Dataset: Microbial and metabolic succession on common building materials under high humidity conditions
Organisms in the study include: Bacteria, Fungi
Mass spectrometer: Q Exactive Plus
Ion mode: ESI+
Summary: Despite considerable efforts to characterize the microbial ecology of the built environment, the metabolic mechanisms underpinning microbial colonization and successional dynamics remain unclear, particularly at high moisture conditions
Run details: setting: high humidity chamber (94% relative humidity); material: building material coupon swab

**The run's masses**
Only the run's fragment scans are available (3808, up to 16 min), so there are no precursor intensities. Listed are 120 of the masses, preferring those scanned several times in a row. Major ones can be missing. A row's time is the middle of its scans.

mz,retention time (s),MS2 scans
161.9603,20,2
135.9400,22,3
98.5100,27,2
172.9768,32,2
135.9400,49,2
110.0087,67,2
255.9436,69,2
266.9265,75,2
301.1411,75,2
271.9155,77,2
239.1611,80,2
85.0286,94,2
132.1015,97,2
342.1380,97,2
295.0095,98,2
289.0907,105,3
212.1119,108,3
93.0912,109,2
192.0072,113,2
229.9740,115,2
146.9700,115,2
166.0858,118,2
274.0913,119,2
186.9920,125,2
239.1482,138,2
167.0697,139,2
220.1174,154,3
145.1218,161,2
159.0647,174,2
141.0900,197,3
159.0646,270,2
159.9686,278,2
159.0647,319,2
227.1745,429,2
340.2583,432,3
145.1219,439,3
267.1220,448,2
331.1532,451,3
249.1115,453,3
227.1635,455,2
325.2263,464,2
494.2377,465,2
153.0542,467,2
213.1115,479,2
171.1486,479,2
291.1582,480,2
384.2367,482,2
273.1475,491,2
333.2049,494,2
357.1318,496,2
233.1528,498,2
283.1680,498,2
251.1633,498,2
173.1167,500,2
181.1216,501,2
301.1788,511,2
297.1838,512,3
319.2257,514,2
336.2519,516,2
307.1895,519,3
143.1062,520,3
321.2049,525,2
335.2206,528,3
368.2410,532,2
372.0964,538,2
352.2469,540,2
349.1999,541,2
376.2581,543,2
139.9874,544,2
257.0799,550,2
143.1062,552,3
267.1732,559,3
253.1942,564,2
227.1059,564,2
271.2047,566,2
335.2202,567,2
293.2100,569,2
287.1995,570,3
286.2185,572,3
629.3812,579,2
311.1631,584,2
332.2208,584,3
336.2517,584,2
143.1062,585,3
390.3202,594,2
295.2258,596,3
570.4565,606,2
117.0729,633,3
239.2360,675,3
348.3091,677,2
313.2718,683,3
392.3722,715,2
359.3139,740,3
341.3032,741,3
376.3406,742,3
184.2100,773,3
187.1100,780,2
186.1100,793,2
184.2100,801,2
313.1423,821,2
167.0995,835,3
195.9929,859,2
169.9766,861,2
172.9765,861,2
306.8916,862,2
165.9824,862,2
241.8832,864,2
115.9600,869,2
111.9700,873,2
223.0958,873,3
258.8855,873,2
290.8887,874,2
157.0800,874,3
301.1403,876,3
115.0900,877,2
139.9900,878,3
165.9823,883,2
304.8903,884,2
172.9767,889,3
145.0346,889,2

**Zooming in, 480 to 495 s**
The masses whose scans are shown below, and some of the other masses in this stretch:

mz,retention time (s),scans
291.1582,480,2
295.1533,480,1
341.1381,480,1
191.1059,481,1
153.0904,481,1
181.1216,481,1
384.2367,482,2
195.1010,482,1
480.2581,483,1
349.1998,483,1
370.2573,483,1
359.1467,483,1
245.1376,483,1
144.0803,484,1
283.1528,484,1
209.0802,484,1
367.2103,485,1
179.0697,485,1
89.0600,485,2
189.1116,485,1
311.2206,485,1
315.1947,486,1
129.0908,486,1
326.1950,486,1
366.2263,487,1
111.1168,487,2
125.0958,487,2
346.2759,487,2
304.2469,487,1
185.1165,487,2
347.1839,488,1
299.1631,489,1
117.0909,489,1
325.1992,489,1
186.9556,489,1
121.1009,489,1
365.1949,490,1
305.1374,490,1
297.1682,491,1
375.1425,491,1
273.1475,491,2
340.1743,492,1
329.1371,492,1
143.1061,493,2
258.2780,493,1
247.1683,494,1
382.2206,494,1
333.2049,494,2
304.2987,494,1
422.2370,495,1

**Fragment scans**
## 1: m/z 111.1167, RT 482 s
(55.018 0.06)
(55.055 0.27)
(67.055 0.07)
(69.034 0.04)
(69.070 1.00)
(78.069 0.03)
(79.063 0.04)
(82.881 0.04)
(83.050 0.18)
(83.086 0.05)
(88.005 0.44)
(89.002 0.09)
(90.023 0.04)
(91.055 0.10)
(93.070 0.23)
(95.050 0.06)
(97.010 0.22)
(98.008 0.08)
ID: Composition C8H15+; not identified further. Estimated probability 1.00.
Fragment ions: m/z 55.055 C4H7+ (C4H8 lost) | m/z 67.055 C5H7+ (C3H8 lost) | m/z 69.070 C5H9+ (C3H6 lost) | m/z 83.086 C6H11+ (C2H4 lost)

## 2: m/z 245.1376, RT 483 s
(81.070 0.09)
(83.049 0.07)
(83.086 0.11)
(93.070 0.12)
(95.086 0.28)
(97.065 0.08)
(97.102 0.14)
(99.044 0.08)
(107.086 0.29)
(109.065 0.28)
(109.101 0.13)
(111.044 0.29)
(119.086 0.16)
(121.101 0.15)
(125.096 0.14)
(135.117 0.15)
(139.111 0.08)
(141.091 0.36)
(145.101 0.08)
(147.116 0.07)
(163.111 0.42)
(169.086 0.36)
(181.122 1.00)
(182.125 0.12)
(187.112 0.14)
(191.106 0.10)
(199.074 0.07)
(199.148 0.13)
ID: C12H21O5+; most likely C12H20O5 as [M+H]+. No structure assigned. Estimated probability 0.88.
Fragment ions: m/z 81.070 C6H9+ (C6H12O5 lost) | m/z 83.049 C5H7O+ (C7H14O4 lost) | m/z 83.086 C6H11+ (C6H10O5 lost) | m/z 93.070 C7H9+ (C5H12O5 lost) | m/z 95.086 C7H11+ (C5H10O5 lost) | m/z 97.065 C6H9O+ (C6H12O4 lost) | m/z 97.102 C7H13+ (C5H8O5 lost) | m/z 99.044 C5H7O2+ (C7H14O3 lost) | m/z 107.086 C8H11+ (C4H10O5 lost) | m/z 109.065 C7H9O+ (C5H12O4 lost) | m/z 109.101 C8H13+ (C4H8O5 lost) | m/z 111.044 C6H7O2+ (C6H14O3 lost) | m/z 119.086 C9H11+ | m/z 121.101 C9H13+ (C3H8O5 lost) | m/z 125.096 C8H13O+ (C4H8O4 lost) | m/z 135.117 C10H15+ (C2H6O5 lost) | m/z 139.111 C9H15O+ (C3H6O4 lost) | m/z 141.091 C8H13O2+ (C4H8O3 lost) | m/z 145.101 C11H13+ | m/z 147.116 C11H15+ | m/z 163.111 C11H15O+ | m/z 169.086 C9H13O3+ (C3H8O2 lost) | m/z 181.122 C11H17O2+ (CH2O2 + H2O lost) | m/z 191.106 C12H15O2+ (3 H2O lost)

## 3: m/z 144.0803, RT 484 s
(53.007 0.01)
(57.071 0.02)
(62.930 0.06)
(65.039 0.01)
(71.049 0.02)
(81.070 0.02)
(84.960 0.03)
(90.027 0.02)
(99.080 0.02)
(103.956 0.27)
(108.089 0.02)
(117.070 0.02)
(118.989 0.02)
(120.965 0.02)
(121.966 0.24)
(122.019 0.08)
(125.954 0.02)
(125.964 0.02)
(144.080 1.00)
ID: Likely inorganic or metal-containing ion. Estimated probability 0.80.

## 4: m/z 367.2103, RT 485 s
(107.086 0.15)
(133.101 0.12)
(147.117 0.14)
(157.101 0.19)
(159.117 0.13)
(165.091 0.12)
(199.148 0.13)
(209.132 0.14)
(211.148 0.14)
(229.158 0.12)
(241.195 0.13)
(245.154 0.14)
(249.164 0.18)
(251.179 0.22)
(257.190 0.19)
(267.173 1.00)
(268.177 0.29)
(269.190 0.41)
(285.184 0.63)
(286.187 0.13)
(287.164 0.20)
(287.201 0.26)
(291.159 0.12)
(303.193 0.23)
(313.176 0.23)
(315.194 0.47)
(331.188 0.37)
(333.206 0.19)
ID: C20H31O6+; most likely C20H30O6 as [M+H]+. No structure assigned. Estimated probability 0.86.
Fragment ions: m/z 107.086 C8H11+ | m/z 133.101 C10H13+ | m/z 147.117 C11H15+ | m/z 157.101 C12H13+ | m/z 159.117 C12H15+ | m/z 165.091 C10H13O2+ | m/z 199.148 C15H19+ (C5H12O6 lost) | m/z 229.158 C16H21O+ (C4H10O5 lost) | m/z 241.195 C18H25+ (C2H6O6 lost) | m/z 245.154 C16H21O2+ (C4H10O4 lost) | m/z 249.164 C19H21+ | m/z 251.179 C19H23+ | m/z 257.190 C18H25O+ (C2H6O5 lost) | m/z 267.173 C19H23O+ | m/z 269.190 C19H25O+ | m/z 285.184 C19H25O2+ | m/z 287.164 C18H23O3+ | m/z 287.201 C19H27O2+ (CH4O4 lost) | m/z 291.159 C17H23O4+ (C3H8O2 lost) | m/z 331.188 C20H27O4+ (2 H2O lost)

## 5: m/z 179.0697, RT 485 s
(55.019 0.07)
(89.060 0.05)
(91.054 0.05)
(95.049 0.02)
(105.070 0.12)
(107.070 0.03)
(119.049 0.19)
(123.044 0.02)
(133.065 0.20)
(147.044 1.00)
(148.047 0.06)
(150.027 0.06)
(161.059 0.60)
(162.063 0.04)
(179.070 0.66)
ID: [M+H]+, C10H10O3, COc1cc(C=CC=O)ccc1O, Coniferyl aldehyde [level 2]. (Benzenoids > Phenols).
Fragment ions: m/z 55.019 C3H3O+ (C7H8O2 lost) | m/z 91.054 C7H7+ benzyl/tropylium | m/z 95.049 C6H7O+ (C4H4O2 lost) | m/z 105.070 C8H9+ (C2H2O3 lost) | m/z 119.049 C8H7O+ (C2H4O2 lost) | m/z 123.044 C7H7O2+ (C3H4O lost) | m/z 133.065 C9H9O+ (CH2O2 lost) | m/z 147.044 C9H7O2+ coumaroyl acylium | m/z 161.059 C10H9O2+ (H2O lost) | m/z 179.070 C10H11O3+ precursor

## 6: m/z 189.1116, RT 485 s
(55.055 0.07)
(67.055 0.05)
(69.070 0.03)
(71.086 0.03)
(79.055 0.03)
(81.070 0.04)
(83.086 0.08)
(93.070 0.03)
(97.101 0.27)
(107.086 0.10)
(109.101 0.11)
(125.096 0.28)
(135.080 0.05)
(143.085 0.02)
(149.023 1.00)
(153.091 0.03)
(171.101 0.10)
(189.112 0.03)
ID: [M+H]+ of C9H16O4; best candidate, uncertain: Azelaic acid, O=C(O)CCCCCCCC(=O)O. Some main peaks are unassigned, so the spectrum may be mixed.

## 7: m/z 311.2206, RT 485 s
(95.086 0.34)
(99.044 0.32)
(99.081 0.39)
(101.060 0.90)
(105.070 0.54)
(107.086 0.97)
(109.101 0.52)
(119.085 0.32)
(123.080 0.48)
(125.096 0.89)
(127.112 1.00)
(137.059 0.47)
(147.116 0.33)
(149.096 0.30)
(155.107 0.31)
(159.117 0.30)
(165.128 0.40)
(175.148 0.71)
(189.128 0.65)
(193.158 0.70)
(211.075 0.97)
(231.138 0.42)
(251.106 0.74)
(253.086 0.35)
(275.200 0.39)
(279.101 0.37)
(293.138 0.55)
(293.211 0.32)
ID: Composition C18H31O4+; not identified further. This scan alone may not settle the call. Estimated probability 0.98.
Fragment ions: m/z 95.086 C7H11+ | m/z 99.044 C5H7O2+ | m/z 99.081 C6H11O+ | m/z 101.060 C5H9O2+ | m/z 105.070 C8H9+ | m/z 107.086 C8H11+ | m/z 109.101 C8H13+ | m/z 119.085 C9H11+ (C9H20O4 lost) | m/z 123.080 C8H11O+ (C10H20O3 lost) | m/z 125.096 C8H13O+ (C10H18O3 lost) | m/z 127.112 C8H15O+ (C10H16O3 lost) | m/z 137.059 C8H9O2+ (C10H22O2 lost) | m/z 147.116 C11H15+ (C7H16O4 lost) | m/z 149.096 C10H13O+ (C8H18O3 lost) | m/z 155.107 C9H15O2+ (C9H16O2 lost) | m/z 159.117 C12H15+ | m/z 165.128 C11H17O+ (C7H14O3 lost) | m/z 175.148 C13H19+ (C5H12O4 lost) | m/z 193.158 C13H21O+ (C5H10O3 lost) | m/z 231.138 C15H19O2+ | m/z 275.200 C18H27O2+ (2 H2O lost) | m/z 293.211 C18H29O3+ (H2O lost)

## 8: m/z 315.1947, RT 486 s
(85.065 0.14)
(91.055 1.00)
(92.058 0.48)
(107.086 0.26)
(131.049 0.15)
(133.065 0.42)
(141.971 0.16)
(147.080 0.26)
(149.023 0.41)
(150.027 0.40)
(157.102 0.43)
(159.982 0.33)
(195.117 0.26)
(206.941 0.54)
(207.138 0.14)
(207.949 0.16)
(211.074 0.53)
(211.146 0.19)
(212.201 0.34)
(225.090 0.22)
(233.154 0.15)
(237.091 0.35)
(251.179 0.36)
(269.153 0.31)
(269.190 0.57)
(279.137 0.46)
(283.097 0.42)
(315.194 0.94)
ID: Composition C20H27O3+; not identified further. Estimated probability 0.96.
Fragment ions: m/z 85.065 C5H9O+ | m/z 91.055 C7H7+ | m/z 107.086 C8H11+ | m/z 131.049 C9H7O+ (C11H20O2 lost) | m/z 133.065 C9H9O+ (C11H18O2 lost) | m/z 147.080 C10H11O+ (C10H16O2 lost) | m/z 149.023 C8H5O3+ (C12H22 lost) | m/z 157.102 C12H13+ (C8H14O3 lost) | m/z 195.117 C15H15+ (C5H12O3 lost) | m/z 207.138 C13H19O2+ (C7H8O lost) | m/z 233.154 C15H21O2+ (C5H6O lost) | m/z 251.179 C19H23+ (CH2O2 + H2O lost) | m/z 269.153 C18H21O2+ (C2H6O lost) | m/z 269.190 C19H25O+ (CH2O2 lost) | m/z 315.194 C20H27O3+ precursor

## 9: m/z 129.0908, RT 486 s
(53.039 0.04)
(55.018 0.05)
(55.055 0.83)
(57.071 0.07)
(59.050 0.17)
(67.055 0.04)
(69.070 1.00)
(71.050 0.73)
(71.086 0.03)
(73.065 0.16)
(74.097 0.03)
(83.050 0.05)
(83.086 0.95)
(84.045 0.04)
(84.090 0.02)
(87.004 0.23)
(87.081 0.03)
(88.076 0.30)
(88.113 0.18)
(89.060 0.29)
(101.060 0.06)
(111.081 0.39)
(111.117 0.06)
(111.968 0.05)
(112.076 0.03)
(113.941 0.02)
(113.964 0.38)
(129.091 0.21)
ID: C7H13O2+; most likely C7H12O2 as [M+H]+. No structure assigned. Estimated probability 0.98.
Fragment ions: m/z 55.018 C3H3O+ (C4H10O lost) | m/z 55.055 C4H7+ (C3H6O2 lost) | m/z 57.071 C4H9+ (C3H4O2 lost) | m/z 59.050 C3H7O+ (C4H6O lost) | m/z 69.070 C5H9+ (C2H4O2 lost) | m/z 71.050 C4H7O+ (C3H6O lost) | m/z 73.065 C4H9O+ (C3H4O lost) | m/z 83.050 C5H7O+ (C2H6O lost) | m/z 83.086 C6H11+ (CH2O2 lost) | m/z 101.060 C5H9O2+ (C2H4 lost) | m/z 111.081 C7H11O+ (H2O lost) | m/z 129.091 C7H13O2+ precursor

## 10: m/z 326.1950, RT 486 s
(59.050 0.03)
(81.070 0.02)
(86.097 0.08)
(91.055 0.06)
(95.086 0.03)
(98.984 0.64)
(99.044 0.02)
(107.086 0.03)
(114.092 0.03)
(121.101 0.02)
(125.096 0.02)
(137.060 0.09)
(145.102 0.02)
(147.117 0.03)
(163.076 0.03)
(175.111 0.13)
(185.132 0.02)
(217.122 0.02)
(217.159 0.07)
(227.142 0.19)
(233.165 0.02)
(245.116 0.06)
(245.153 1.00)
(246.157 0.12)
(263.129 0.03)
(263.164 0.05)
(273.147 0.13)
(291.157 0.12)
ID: C17H28NO5+; most likely C17H24O5 as [M+NH4]+. No structure assigned. Estimated probability 0.94.
Fragment ions: m/z 91.055 C7H7+ | m/z 137.060 C8H9O2+ (C9H19NO3 lost) | m/z 175.111 C12H15O+ (C5H13NO4 lost) | m/z 217.159 C15H21O+ (C2H7NO4 lost) | m/z 227.142 C16H19O+ | m/z 245.116 C15H17O3+ | m/z 245.153 C16H21O2+ | m/z 263.164 C16H23O3+ (CH5NO2 lost) | m/z 273.147 C17H21O3+ (2 H2O + NH3 lost) | m/z 291.157 C17H23O4+ (H2O + NH3 lost)

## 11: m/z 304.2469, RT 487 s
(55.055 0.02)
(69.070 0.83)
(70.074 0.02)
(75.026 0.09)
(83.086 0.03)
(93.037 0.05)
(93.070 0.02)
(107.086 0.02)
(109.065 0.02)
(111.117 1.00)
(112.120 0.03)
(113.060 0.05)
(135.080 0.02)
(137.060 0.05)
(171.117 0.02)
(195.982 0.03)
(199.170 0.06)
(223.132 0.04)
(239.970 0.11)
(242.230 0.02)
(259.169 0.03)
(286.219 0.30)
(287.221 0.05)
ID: [M+NH4]+ of C16H30O4, probably 2,2,4-Trimethyl-1,3-pentadienol diisobutyrate, CC(C)C(=O)OCC(C)(C)C(OC(=O)C(C)C)C(C)C. Estimated probability 0.85. Likely class: Carboxylic acids and derivatives.
Fragment ions: m/z 69.070 C5H9+ | m/z 111.117 C8H15+ (C8H19NO4 lost) | m/z 113.060 C6H9O2+ | m/z 137.060 C8H9O2+ | m/z 199.170 C12H23O2+ (C4H11NO2 lost)
Chance of each structure for C16H30O4 [M+NH4]+: 2,2,4-Trimethyl-1,3-pentadienol diisobutyrate, CC(C)C(=O)OCC(C)(C)C(OC(=O)C(C)C)C(C)C, p=85% | not listed, p=15%

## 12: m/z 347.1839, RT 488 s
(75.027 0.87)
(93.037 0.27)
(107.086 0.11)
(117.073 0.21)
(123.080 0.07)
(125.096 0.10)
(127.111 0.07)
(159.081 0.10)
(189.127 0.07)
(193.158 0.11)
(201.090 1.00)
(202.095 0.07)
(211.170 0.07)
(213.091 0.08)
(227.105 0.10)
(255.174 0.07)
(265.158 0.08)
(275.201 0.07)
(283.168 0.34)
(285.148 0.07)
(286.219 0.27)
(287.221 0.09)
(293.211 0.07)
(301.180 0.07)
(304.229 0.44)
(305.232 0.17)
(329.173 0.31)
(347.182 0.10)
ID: C20H27O5+; most likely C20H26O5 as [M+H]+. No structure assigned. Some main peaks are unassigned, so the spectrum may be mixed.

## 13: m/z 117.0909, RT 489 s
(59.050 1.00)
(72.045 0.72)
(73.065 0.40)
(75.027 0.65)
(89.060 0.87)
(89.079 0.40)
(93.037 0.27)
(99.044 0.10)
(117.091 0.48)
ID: Composition C6H13O2+; not identified further. May be an in-source fragment. Estimated probability 0.96.
Fragment ions: m/z 59.050 C3H7O+ (C3H6O lost) | m/z 73.065 C4H9O+ (C2H4O lost) | m/z 89.060 C4H9O2+ (C2H4 lost) | m/z 117.091 C6H13O2+ precursor

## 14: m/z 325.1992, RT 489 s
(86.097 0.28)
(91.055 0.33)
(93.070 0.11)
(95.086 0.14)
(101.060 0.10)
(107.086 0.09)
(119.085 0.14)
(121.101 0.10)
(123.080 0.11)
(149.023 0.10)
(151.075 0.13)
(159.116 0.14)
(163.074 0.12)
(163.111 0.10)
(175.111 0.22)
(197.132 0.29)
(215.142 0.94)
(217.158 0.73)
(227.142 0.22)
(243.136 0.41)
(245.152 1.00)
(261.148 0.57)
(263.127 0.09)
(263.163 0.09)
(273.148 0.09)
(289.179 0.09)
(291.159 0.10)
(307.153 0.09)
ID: Fragments with one fitting formula: 159.116 C12H15+, 121.101 C9H13+, 119.085 C9H11+, 107.086 C8H11+, 101.060 C5H9O2+, 95.086 C7H11+, 93.070 C7H9+, 91.055 C7H7+, 86.097 C5H12N+.

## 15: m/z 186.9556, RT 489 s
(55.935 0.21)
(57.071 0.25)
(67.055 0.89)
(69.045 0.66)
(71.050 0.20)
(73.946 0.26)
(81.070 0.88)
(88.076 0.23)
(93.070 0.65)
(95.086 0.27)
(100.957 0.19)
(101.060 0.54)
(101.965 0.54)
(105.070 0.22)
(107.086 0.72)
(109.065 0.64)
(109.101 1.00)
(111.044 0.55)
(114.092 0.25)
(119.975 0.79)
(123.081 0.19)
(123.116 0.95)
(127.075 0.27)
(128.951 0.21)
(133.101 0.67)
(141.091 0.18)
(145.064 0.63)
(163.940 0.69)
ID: Likely inorganic or metal-containing ion. This scan alone may not settle the call. Estimated probability 0.78.

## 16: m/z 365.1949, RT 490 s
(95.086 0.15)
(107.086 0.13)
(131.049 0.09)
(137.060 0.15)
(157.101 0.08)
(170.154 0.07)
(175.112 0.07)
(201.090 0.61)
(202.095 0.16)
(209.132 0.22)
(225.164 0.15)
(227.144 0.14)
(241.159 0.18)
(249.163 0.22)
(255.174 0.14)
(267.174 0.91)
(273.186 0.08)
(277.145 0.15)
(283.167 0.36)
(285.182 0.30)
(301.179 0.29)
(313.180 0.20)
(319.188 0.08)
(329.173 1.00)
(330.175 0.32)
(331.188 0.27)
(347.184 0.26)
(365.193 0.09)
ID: C20H29O6+; most likely C20H28O6 as [M+H]+. No structure assigned. Estimated probability 0.93.
Fragment ions: m/z 95.086 C7H11+ | m/z 107.086 C8H11+ | m/z 131.049 C9H7O+ | m/z 137.060 C8H9O2+ | m/z 157.101 C12H13+ | m/z 175.112 C12H15O+ (C8H14O5 lost) | m/z 201.090 C13H13O2+ (C7H16O4 lost) | m/z 225.164 C17H21+ (C3H8O6 lost) | m/z 227.144 C16H19O+ (C4H10O5 lost) | m/z 241.159 C17H21O+ (C3H8O5 lost) | m/z 249.163 C19H21+ | m/z 255.174 C18H23O+ (C2H6O5 lost) | m/z 267.174 C19H23O+ | m/z 273.186 C18H25O2+ (C2H4O4 lost) | m/z 277.145 C16H21O4+ (C4H8O2 lost) | m/z 283.167 C19H23O2+ | m/z 301.179 C19H25O3+ (CH2O2 + H2O lost) | m/z 329.173 C20H25O4+ (2 H2O lost) | m/z 347.184 C20H27O5+ (H2O lost) | m/z 365.193 C20H29O6+ precursor

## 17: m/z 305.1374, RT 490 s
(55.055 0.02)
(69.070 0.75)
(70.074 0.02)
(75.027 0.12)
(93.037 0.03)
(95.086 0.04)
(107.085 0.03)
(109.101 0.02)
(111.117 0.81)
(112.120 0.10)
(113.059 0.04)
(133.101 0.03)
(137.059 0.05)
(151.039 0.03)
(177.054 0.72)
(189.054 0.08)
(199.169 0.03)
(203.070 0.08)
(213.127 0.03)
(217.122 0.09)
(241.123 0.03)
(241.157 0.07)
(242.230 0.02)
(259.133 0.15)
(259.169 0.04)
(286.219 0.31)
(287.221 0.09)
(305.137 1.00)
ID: C17H21O5+; most likely C17H20O5 as [M+H]+. No structure assigned. Estimated probability 0.92.
Fragment ions: m/z 69.070 C5H9+ | m/z 95.086 C7H11+ | m/z 111.117 C8H15+ (C9H6O5 lost) | m/z 113.059 C6H9O2+ (C11H12O3 lost) | m/z 137.059 C8H9O2+ (C9H12O3 lost) | m/z 151.039 C8H7O3+ (C9H14O2 lost) | m/z 177.054 C10H9O3+ (C7H12O2 lost) | m/z 189.054 C11H9O3+ (C6H12O2 lost) | m/z 203.070 C12H11O3+ (C5H10O2 lost) | m/z 217.122 C14H17O2+ (C3H4O3 lost) | m/z 241.123 C16H17O2+ (CH2O2 + H2O lost) | m/z 259.133 C16H19O3+ (CH2O2 lost) | m/z 305.137 C17H21O5+ precursor
Chance of each structure for C17H20O5 [M+H]+: CC1(C(=O)O)CCCC2(C)c3ccc(O)c(O)c3C(=O)CC12 (in silico), p=13% | not listed, p=87%

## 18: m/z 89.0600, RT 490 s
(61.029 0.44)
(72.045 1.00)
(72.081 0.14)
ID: Tentative composition C4H9O2+. May be an in-source fragment. Some main peaks are unassigned, so the spectrum may be mixed.

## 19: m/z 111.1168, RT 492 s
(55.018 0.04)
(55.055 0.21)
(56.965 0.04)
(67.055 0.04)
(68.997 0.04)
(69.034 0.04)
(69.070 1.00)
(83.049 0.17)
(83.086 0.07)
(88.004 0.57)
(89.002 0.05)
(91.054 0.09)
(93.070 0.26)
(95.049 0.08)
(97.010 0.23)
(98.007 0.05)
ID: Composition C8H15+; not identified further. May be an in-source fragment.

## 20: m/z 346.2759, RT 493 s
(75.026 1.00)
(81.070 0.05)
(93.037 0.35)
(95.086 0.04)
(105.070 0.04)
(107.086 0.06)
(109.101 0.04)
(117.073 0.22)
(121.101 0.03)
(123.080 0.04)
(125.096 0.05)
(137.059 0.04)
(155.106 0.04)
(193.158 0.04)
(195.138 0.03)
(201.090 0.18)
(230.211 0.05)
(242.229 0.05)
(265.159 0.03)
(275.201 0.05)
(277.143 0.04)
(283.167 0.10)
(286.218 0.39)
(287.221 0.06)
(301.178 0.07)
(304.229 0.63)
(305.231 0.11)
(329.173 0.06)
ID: Tentative composition C19H40NO2S+. This scan alone may not settle the call. Estimated probability 0.65.
Fragment ions: m/z 75.026 C3H7S+ | m/z 81.070 C6H9+ | m/z 93.037 C3H9OS+ | m/z 105.070 C8H9+ | m/z 107.086 C8H11+ | m/z 109.101 C8H13+ | m/z 117.073 C6H13S+ | m/z 125.096 C8H13O+ | m/z 155.106 C9H15O2+ | m/z 230.211 C13H28NO2+ (C6H12S lost) | m/z 286.218 C16H32NOS+ (C3H8O lost) | m/z 304.229 C16H34NO2S+ (C3H6 lost)

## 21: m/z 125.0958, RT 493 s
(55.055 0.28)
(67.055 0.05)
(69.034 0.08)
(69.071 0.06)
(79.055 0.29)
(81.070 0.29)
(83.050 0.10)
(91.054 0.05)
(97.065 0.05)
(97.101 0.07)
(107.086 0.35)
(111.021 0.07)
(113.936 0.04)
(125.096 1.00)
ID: Composition C8H13O+; not identified further. Estimated probability 1.00.
Fragment ions: m/z 55.055 C4H7+ (C4H6O lost) | m/z 67.055 C5H7+ (C3H6O lost) | m/z 69.034 C4H5O+ (C4H8 lost) | m/z 69.071 C5H9+ (C3H4O lost) | m/z 79.055 C6H7+ (C2H6O lost) | m/z 81.070 C6H9+ (C2H4O lost) | m/z 83.050 C5H7O+ (C3H6 lost) | m/z 91.054 C7H7+ | m/z 97.065 C6H9O+ (C2H4 lost) | m/z 97.101 C7H13+ (CO lost) | m/z 107.086 C8H11+ (H2O lost) | m/z 125.096 C8H13O+ precursor

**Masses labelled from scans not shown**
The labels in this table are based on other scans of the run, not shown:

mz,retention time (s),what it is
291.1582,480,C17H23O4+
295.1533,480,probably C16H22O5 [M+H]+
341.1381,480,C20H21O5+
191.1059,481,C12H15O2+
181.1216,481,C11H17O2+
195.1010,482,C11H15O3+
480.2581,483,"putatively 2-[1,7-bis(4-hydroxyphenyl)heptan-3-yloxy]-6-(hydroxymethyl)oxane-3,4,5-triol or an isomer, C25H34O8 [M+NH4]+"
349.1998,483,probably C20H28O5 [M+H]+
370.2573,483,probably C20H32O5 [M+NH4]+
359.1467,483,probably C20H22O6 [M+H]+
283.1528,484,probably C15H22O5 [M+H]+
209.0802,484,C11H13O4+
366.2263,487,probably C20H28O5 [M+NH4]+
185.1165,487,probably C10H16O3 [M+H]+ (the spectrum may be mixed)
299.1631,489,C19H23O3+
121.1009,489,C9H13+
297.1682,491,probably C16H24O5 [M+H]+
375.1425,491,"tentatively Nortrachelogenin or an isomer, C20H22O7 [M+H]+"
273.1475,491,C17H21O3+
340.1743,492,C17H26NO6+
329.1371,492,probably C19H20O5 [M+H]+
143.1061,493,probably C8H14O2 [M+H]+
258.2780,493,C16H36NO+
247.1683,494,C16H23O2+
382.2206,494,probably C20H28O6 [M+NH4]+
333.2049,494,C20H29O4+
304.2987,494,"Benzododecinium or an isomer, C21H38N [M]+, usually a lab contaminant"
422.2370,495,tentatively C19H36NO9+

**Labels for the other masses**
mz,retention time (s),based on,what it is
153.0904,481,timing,probably [M+H-2H2O]+ of the molecule that gives 189.1116 (tentatively Azelaic acid)
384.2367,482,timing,probably [M+NH4]+ of the molecule that gives 367.2103 (C20H30O6)
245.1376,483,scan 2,probably C12H20O5 [M+H]+
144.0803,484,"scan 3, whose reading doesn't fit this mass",unknown
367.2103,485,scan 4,probably C20H30O6 [M+H]+
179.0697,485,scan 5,"putatively Coniferyl aldehyde, C10H10O3 [M+H]+"
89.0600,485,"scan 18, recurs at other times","tentatively C4H9O2+ (the spectrum may be mixed) (perhaps background, or a peak's tail)"
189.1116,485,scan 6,"tentatively Azelaic acid, C9H16O4 [M+H]+ (the spectrum may be mixed)"
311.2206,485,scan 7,probably C18H31O4+
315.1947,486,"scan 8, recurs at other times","C20H27O3+ (perhaps background, or a peak's tail)"
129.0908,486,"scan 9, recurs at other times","probably C7H12O2 [M+H]+ (perhaps background, or a peak's tail)"
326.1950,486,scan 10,probably C17H24O5 [M+NH4]+
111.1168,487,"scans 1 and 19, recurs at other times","C8H15+ (perhaps background, or a peak's tail)"
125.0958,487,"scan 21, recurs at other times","C8H13O+ (perhaps background, or a peak's tail)"
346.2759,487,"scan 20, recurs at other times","tentatively C19H40NO2S+ (perhaps background, or a peak's tail)"
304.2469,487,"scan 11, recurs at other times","likely 2,2,4-Trimethyl-1,3-pentadienol diisobutyrate, C16H30O4 [M+NH4]+, usually a lab contaminant (perhaps background, or a peak's tail)"
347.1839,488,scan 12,probably C20H26O5 [M+H]+ (the spectrum may be mixed)
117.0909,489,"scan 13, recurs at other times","C6H13O2+ (perhaps background, or a peak's tail)"
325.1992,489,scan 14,unknown
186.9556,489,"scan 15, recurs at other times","probably an inorganic or metal-containing ion (perhaps background, or a peak's tail)"
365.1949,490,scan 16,probably C20H28O6 [M+H]+
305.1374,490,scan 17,probably C17H20O5 [M+H]+

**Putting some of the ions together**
- At 485 s, 2 masses probably come from one molecule, C20H30O6: 367.2103 [M+H]+ and 384.2367 [M+NH4]+.
- At 485 s, 2 masses probably come from one molecule, tentatively Azelaic acid (C9H16O4): 189.1116 [M+H]+ and 153.0904 [M+H-2H2O]+.